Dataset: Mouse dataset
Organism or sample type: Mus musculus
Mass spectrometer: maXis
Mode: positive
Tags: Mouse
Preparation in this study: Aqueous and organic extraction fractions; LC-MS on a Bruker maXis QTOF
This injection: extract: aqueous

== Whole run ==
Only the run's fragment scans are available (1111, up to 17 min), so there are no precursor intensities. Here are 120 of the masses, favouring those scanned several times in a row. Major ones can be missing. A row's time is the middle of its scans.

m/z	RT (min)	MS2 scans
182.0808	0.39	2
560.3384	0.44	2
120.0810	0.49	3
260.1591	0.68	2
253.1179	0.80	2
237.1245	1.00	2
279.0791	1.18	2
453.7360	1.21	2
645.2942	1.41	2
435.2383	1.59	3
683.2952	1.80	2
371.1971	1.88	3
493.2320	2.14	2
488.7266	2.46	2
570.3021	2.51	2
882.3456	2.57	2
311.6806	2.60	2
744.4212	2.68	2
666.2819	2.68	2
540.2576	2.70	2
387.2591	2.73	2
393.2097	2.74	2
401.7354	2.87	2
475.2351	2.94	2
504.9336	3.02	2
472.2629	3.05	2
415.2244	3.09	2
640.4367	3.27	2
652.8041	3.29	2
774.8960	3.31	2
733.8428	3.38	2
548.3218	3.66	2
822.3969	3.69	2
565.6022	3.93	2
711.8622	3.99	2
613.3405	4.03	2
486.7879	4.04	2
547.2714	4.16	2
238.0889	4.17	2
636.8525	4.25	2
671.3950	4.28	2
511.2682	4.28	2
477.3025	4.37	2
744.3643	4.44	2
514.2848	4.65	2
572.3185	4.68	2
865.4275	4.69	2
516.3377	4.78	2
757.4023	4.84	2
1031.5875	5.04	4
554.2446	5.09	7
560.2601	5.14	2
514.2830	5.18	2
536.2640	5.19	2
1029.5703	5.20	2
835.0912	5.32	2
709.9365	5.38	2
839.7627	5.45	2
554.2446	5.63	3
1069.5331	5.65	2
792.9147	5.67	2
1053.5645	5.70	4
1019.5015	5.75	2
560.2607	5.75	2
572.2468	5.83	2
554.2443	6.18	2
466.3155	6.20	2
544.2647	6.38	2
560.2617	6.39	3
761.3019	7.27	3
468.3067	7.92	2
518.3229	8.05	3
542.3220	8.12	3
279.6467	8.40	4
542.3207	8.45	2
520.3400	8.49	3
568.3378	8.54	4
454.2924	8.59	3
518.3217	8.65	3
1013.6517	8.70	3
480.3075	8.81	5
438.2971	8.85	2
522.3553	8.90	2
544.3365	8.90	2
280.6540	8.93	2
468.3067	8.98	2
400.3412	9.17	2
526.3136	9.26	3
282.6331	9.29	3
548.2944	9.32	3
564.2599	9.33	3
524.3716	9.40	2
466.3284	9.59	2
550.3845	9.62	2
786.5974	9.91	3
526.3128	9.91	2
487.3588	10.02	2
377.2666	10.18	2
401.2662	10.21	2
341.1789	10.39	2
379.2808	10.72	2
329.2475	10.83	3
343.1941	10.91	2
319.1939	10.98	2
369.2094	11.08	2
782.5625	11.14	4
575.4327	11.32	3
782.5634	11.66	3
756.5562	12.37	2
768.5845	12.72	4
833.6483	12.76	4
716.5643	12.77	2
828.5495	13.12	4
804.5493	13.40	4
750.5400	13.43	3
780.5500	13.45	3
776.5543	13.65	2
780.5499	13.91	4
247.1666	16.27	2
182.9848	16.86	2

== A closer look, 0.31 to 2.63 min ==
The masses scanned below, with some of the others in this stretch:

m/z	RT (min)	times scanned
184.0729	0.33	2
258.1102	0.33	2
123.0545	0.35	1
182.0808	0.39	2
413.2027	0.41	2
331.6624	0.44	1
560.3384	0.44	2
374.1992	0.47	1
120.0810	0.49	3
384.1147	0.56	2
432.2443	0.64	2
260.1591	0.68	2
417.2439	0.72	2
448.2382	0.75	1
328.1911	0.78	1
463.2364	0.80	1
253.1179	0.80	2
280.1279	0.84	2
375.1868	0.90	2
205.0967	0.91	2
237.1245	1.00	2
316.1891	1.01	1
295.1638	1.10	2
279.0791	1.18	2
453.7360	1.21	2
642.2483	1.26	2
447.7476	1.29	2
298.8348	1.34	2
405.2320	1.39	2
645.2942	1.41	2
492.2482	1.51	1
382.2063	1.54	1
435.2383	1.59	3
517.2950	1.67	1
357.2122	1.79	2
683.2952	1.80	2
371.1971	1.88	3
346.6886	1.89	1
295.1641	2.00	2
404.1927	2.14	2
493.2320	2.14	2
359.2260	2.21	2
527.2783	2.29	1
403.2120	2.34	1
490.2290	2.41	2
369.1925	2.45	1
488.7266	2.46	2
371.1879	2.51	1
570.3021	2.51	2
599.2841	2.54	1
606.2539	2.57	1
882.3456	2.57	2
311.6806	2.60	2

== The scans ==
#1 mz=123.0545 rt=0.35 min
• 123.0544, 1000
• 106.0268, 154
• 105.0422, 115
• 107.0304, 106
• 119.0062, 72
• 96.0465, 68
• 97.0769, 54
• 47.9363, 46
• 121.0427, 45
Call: Composition C6H7N2O+; not identified further. This scan alone may not settle the call.

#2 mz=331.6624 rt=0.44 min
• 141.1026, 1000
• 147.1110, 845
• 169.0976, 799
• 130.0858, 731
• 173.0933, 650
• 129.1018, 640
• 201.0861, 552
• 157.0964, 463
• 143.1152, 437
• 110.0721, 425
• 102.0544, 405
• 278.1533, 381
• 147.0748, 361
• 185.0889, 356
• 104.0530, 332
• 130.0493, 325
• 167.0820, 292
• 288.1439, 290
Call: Fragments with one fitting formula: 130.0493 C5H8NO3+, 102.0544 C4H8NO2+.

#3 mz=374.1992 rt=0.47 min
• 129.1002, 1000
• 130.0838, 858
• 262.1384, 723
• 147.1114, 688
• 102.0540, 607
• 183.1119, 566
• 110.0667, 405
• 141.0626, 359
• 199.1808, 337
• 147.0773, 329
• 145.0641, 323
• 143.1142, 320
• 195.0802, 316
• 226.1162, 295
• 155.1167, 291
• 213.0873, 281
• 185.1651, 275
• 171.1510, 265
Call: Fragments with one fitting formula: 147.1114 C6H15N2O2+, 102.0540 C4H8NO2+.

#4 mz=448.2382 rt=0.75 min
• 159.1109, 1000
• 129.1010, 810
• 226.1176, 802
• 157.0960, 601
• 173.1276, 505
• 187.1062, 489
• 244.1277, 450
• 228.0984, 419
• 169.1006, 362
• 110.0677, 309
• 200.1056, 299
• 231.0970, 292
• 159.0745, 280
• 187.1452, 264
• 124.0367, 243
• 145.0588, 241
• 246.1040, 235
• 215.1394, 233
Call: Fragments with one fitting formula: 169.1006 C13H13+, 145.0588 C5H9N2O3+.

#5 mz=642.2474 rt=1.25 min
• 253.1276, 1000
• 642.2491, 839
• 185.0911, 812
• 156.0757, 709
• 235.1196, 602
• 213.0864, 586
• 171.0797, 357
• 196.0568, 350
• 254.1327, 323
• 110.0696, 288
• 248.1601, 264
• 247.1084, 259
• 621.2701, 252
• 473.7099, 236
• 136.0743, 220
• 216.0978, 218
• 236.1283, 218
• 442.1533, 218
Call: Not annotated.

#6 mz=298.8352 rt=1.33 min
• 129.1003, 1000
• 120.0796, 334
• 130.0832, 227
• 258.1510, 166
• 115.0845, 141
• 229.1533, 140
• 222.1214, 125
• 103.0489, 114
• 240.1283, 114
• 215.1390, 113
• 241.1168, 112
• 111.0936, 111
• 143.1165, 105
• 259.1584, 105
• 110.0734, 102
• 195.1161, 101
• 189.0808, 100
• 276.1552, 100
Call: Unknown.

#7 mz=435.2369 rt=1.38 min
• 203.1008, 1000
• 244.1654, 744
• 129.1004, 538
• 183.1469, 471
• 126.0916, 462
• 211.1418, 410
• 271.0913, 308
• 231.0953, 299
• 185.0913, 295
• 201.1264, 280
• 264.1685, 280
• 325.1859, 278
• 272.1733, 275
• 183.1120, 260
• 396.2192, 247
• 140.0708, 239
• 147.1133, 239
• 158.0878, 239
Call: Fragments with one fitting formula: 140.0708 C7H10NO2+, 126.0916 C7H12NO+.

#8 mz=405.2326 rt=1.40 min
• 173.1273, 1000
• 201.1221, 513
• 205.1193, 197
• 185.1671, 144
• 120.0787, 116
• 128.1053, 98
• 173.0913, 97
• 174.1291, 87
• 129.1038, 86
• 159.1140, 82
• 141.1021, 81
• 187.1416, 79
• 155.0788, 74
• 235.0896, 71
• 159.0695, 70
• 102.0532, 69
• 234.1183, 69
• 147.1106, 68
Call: [M+H]+ of C17H32N4O7; a weak lead is CC(C)CC(NC(=O)C(NC(=O)C(N)CO)C(C)C)C(=O)NC(CO)C(=O)O or something close to it. This scan alone may not settle the call.
Peak formulas, by exact mass: 235.0896 C8H15N2O6+; 205.1193 C11H15N3O+•; 201.1221 C9H17N2O3+; 173.1273 C8H17N2O2+; 173.0913 C7H13N2O3+; 141.1021 C7H13N2O+; 128.1053 C7H14NO+

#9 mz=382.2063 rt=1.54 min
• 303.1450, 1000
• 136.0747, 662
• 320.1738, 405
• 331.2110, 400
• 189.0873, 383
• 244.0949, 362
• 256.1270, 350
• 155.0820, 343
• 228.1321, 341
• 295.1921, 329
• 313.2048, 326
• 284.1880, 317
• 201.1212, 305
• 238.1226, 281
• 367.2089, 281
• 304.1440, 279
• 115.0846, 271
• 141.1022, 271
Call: Fragments with one fitting formula: 141.1022 C7H13N2O+.

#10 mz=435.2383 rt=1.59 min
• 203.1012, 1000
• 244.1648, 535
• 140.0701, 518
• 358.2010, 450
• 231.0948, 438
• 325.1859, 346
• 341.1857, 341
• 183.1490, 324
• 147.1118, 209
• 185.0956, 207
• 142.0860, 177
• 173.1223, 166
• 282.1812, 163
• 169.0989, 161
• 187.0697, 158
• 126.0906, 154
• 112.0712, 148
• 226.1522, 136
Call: Likely magnesium adduct ion: MgC15H38N3O8Na+.

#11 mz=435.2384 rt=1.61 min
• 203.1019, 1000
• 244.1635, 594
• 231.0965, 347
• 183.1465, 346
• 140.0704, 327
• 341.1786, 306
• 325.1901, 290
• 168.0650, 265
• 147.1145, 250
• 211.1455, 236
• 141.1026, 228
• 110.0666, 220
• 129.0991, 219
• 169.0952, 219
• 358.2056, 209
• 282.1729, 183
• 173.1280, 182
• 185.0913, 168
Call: Likely magnesium adduct ion: MgC15H38N3O8Na+.

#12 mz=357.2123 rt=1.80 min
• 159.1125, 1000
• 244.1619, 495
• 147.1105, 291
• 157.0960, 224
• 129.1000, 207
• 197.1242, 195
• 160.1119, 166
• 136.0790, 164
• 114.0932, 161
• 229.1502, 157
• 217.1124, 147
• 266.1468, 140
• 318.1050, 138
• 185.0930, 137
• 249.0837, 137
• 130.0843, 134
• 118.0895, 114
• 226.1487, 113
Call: Neutral losses: C3H9NO2 to 266.1468. Fragments with one fitting formula: 160.1119 C11H14N+.

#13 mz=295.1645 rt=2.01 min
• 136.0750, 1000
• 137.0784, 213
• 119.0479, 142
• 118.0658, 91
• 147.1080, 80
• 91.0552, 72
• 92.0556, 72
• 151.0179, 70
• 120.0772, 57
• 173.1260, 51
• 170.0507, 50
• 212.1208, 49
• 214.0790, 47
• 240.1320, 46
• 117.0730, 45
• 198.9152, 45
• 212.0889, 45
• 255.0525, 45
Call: Likely H-Tyr-Leu-OH, CC(C)CC(NC(=O)C(N)Cc1ccc(O)cc1)C(=O)O or a close isomer (C15H22N2O4, [M+H]+). This scan alone may not settle the call.
Chance of each structure for C15H22N2O4 [M+H]+: H-Tyr-Leu-OH, CC(C)CC(NC(=O)C(N)Cc1ccc(O)cc1)C(=O)O (0.36); H-Tyr-Ile-OH, CCC(C)C(NC(=O)C(N)Cc1ccc(O)cc1)C(=O)O (0.08); not listed (0.56)
Peak formulas, by exact mass: 136.0750 C8H10NO+; 119.0479 C8H7O+

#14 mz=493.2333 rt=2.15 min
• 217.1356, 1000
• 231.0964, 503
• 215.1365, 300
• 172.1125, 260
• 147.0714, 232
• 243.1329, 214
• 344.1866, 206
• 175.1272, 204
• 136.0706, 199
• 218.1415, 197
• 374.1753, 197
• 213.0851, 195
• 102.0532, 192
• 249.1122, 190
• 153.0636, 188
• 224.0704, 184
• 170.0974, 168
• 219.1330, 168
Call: Fragments with one fitting formula: 102.0532 C4H8NO2+.

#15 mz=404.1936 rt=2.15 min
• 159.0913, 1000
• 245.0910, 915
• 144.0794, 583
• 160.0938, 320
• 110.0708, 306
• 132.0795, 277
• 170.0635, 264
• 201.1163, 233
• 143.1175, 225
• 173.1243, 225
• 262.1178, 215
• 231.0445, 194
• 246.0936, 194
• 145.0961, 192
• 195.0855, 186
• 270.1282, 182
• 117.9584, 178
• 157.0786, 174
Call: Best ion formula, uncertain: C19H26N5O5+. This scan alone may not settle the call.
Chance of each structure for C19H25N5O5 [M+H]+: CC(N)C(=O)NC(C)C(=O)NC(Cc1c[nH]c2ccccc12)C(=O)NCC(=O)O (in silico) (0.10); not listed (0.90)
Peak formulas, by exact mass: 262.1178 C13H16N3O3+; 245.0910 C13H13N2O3+; 195.0855 C8H11N4O2+; 159.0913 C10H11N2+; 145.0961 C6H13N2O2+; 144.0794 C10H10N+; 143.1175 C7H15N2O+; 132.0795 C9H10N+; 110.0708 C5H8N3+

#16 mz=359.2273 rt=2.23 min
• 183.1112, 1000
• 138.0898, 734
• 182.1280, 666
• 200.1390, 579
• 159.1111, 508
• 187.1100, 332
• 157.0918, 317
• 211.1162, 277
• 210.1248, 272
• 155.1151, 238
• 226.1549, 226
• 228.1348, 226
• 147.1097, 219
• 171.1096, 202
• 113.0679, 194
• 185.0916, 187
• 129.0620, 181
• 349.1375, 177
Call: Best ion formula, uncertain: C16H31N4O5+. This scan alone may not settle the call.
Chance of each structure for C16H30N4O5 [M+H]+: Gln-Val-Leu, CC(C)CC(NC(=O)C(NC(=O)C(N)CCC(N)=O)C(C)C)C(=O)O (0.23); Gln-Val-Ile, CCC(C)C(NC(=O)C(NC(=O)C(N)CCC(N)=O)C(C)C)C(=O)O (0.07); not listed (0.70)
Peak formulas, by exact mass: 211.1162 C9H15N4O2+; 210.1248 C12H18O3+•; 200.1390 C9H18N3O2+; 187.1100 C13H15O+; 185.0916 C8H13N2O3+; 183.1112 C9H15N2O2+; 182.1280 C9H16N3O+; 159.1111 C7H15N2O2+; 138.0898 C8H12NO+

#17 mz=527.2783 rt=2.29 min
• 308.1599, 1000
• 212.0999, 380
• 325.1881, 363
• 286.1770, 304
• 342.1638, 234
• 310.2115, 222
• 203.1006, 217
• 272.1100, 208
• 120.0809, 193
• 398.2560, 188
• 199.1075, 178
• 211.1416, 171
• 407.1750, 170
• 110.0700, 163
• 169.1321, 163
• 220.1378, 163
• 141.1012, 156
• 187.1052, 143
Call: Best ion formula, uncertain: C23H39N6O8+. This spectrum alone may not be enough to confirm it.
Chance of each structure for C23H38N6O8 [M+H]+: CC(C)C(N)C(=O)N1CCCC1C(=O)NC(C(=O)N1CCCC1C(=O)NC(CC(N)=O)C(=O)O)C(C)O (in silico) (0.11); not listed (0.89)
Peak formulas, by exact mass: 407.1750 C18H25N5O6+•; 342.1638 C15H24N3O6+; 325.1881 C20H25N2O2+; 310.2115 C16H28N3O3+; 308.1599 C15H22N3O4+; 220.1378 C7H18N5O3+; 203.1006 C8H15N2O4+; 199.1075 C9H15N2O3+; 169.1321 C9H17N2O+; 141.1012 C7H13N2O+; 120.0809 C8H10N+; 110.0700 C5H8N3+

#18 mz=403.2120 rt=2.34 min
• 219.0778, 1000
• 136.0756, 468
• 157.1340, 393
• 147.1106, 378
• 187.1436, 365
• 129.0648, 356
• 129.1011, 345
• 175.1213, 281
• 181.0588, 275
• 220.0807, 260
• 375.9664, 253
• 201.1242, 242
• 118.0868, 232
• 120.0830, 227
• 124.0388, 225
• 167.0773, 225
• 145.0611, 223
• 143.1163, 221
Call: Fragments with one fitting formula: 136.0756 C8H10NO+, 129.0648 C5H9N2O2+.

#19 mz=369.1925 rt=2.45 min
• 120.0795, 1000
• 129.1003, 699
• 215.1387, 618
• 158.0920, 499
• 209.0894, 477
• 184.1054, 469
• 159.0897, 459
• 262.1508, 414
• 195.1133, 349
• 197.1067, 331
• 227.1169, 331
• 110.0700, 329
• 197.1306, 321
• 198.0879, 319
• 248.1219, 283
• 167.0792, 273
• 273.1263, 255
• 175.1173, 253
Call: Fragments with one fitting formula: 120.0795 C8H10N+, 110.0700 C5H8N3+.

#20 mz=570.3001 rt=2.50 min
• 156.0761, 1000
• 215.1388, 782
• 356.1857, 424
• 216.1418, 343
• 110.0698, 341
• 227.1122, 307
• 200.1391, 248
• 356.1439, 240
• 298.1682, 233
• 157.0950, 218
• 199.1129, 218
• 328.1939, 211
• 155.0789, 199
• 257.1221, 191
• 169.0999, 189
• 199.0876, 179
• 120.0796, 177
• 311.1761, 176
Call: Fragments with one fitting formula: 169.0999 C13H13+, 120.0796 C8H10N+.

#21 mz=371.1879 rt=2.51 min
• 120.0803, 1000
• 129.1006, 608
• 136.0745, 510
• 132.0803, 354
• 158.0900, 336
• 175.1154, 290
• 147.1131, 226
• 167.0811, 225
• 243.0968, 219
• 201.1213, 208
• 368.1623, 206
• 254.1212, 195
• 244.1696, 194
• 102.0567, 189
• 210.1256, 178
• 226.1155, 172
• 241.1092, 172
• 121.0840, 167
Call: Fragments with one fitting formula: 132.0803 C9H10N+, 120.0803 C8H10N+.

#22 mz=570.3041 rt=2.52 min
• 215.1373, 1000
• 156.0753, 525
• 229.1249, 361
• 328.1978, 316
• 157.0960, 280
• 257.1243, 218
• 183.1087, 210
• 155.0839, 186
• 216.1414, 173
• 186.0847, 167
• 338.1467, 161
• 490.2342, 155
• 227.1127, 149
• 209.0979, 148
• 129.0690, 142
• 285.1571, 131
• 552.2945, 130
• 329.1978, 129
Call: Neutral losses: H2O to 552.2945. Fragments with one fitting formula: 156.0753 C6H10N3O2+, 129.0690 C10H9+.

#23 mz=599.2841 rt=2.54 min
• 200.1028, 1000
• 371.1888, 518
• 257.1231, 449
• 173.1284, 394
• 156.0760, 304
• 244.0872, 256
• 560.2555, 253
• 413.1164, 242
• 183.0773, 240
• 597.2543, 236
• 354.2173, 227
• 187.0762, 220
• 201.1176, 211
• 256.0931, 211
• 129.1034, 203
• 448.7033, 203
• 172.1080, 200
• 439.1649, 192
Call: Unassigned.

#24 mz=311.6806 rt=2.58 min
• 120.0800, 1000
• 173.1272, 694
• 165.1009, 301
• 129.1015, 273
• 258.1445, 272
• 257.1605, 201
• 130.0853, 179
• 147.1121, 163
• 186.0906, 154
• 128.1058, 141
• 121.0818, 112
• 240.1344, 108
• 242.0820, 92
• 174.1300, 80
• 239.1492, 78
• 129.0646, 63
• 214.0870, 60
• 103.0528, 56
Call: Unassigned.

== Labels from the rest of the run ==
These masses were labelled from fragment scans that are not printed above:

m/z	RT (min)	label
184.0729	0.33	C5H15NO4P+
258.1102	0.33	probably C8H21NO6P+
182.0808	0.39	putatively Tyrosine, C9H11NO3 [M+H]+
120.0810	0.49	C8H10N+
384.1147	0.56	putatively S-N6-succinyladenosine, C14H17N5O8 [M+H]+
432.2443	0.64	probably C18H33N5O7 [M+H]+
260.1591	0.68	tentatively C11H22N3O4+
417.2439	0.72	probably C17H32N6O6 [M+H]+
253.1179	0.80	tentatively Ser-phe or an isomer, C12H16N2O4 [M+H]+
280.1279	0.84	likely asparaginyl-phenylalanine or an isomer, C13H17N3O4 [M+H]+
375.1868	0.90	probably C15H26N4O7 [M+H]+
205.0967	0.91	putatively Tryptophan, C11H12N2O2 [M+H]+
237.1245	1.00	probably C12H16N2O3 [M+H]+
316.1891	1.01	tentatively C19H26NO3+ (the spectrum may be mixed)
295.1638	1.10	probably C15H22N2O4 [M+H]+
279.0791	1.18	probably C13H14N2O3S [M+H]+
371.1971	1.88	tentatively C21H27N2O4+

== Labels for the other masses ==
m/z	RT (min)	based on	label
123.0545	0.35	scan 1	probably C6H7N2O+
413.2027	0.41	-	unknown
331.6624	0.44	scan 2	unknown
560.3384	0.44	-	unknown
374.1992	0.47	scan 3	unknown
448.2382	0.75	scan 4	unknown
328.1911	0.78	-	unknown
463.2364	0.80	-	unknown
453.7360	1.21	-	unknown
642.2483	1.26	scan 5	unknown
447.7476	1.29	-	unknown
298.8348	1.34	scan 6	unknown
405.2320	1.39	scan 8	tentatively CC(C)CC(NC(=O)C(NC(=O)C(N)CO)C(C)C)C(=O)NC(CO)C(=O)O or an isomer, C17H32N4O7 [M+H]+
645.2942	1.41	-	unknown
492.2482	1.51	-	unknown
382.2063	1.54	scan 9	unknown
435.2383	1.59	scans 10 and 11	probably a magnesium adduct ion
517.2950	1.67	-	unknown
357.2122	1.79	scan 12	unknown
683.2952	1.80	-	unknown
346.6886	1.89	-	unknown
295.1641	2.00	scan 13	likely H-Tyr-Leu-OH or an isomer, C15H22N2O4 [M+H]+
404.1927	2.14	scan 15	tentatively C19H26N5O5+
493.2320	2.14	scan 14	unknown
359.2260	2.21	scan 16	tentatively C16H31N4O5+
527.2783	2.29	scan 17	tentatively C23H39N6O8+
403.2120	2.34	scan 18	unknown
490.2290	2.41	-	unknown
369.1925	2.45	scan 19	unknown
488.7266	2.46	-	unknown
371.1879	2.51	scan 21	unknown
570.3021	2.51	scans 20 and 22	unknown
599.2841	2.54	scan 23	unknown
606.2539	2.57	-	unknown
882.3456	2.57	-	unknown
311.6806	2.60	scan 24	unknown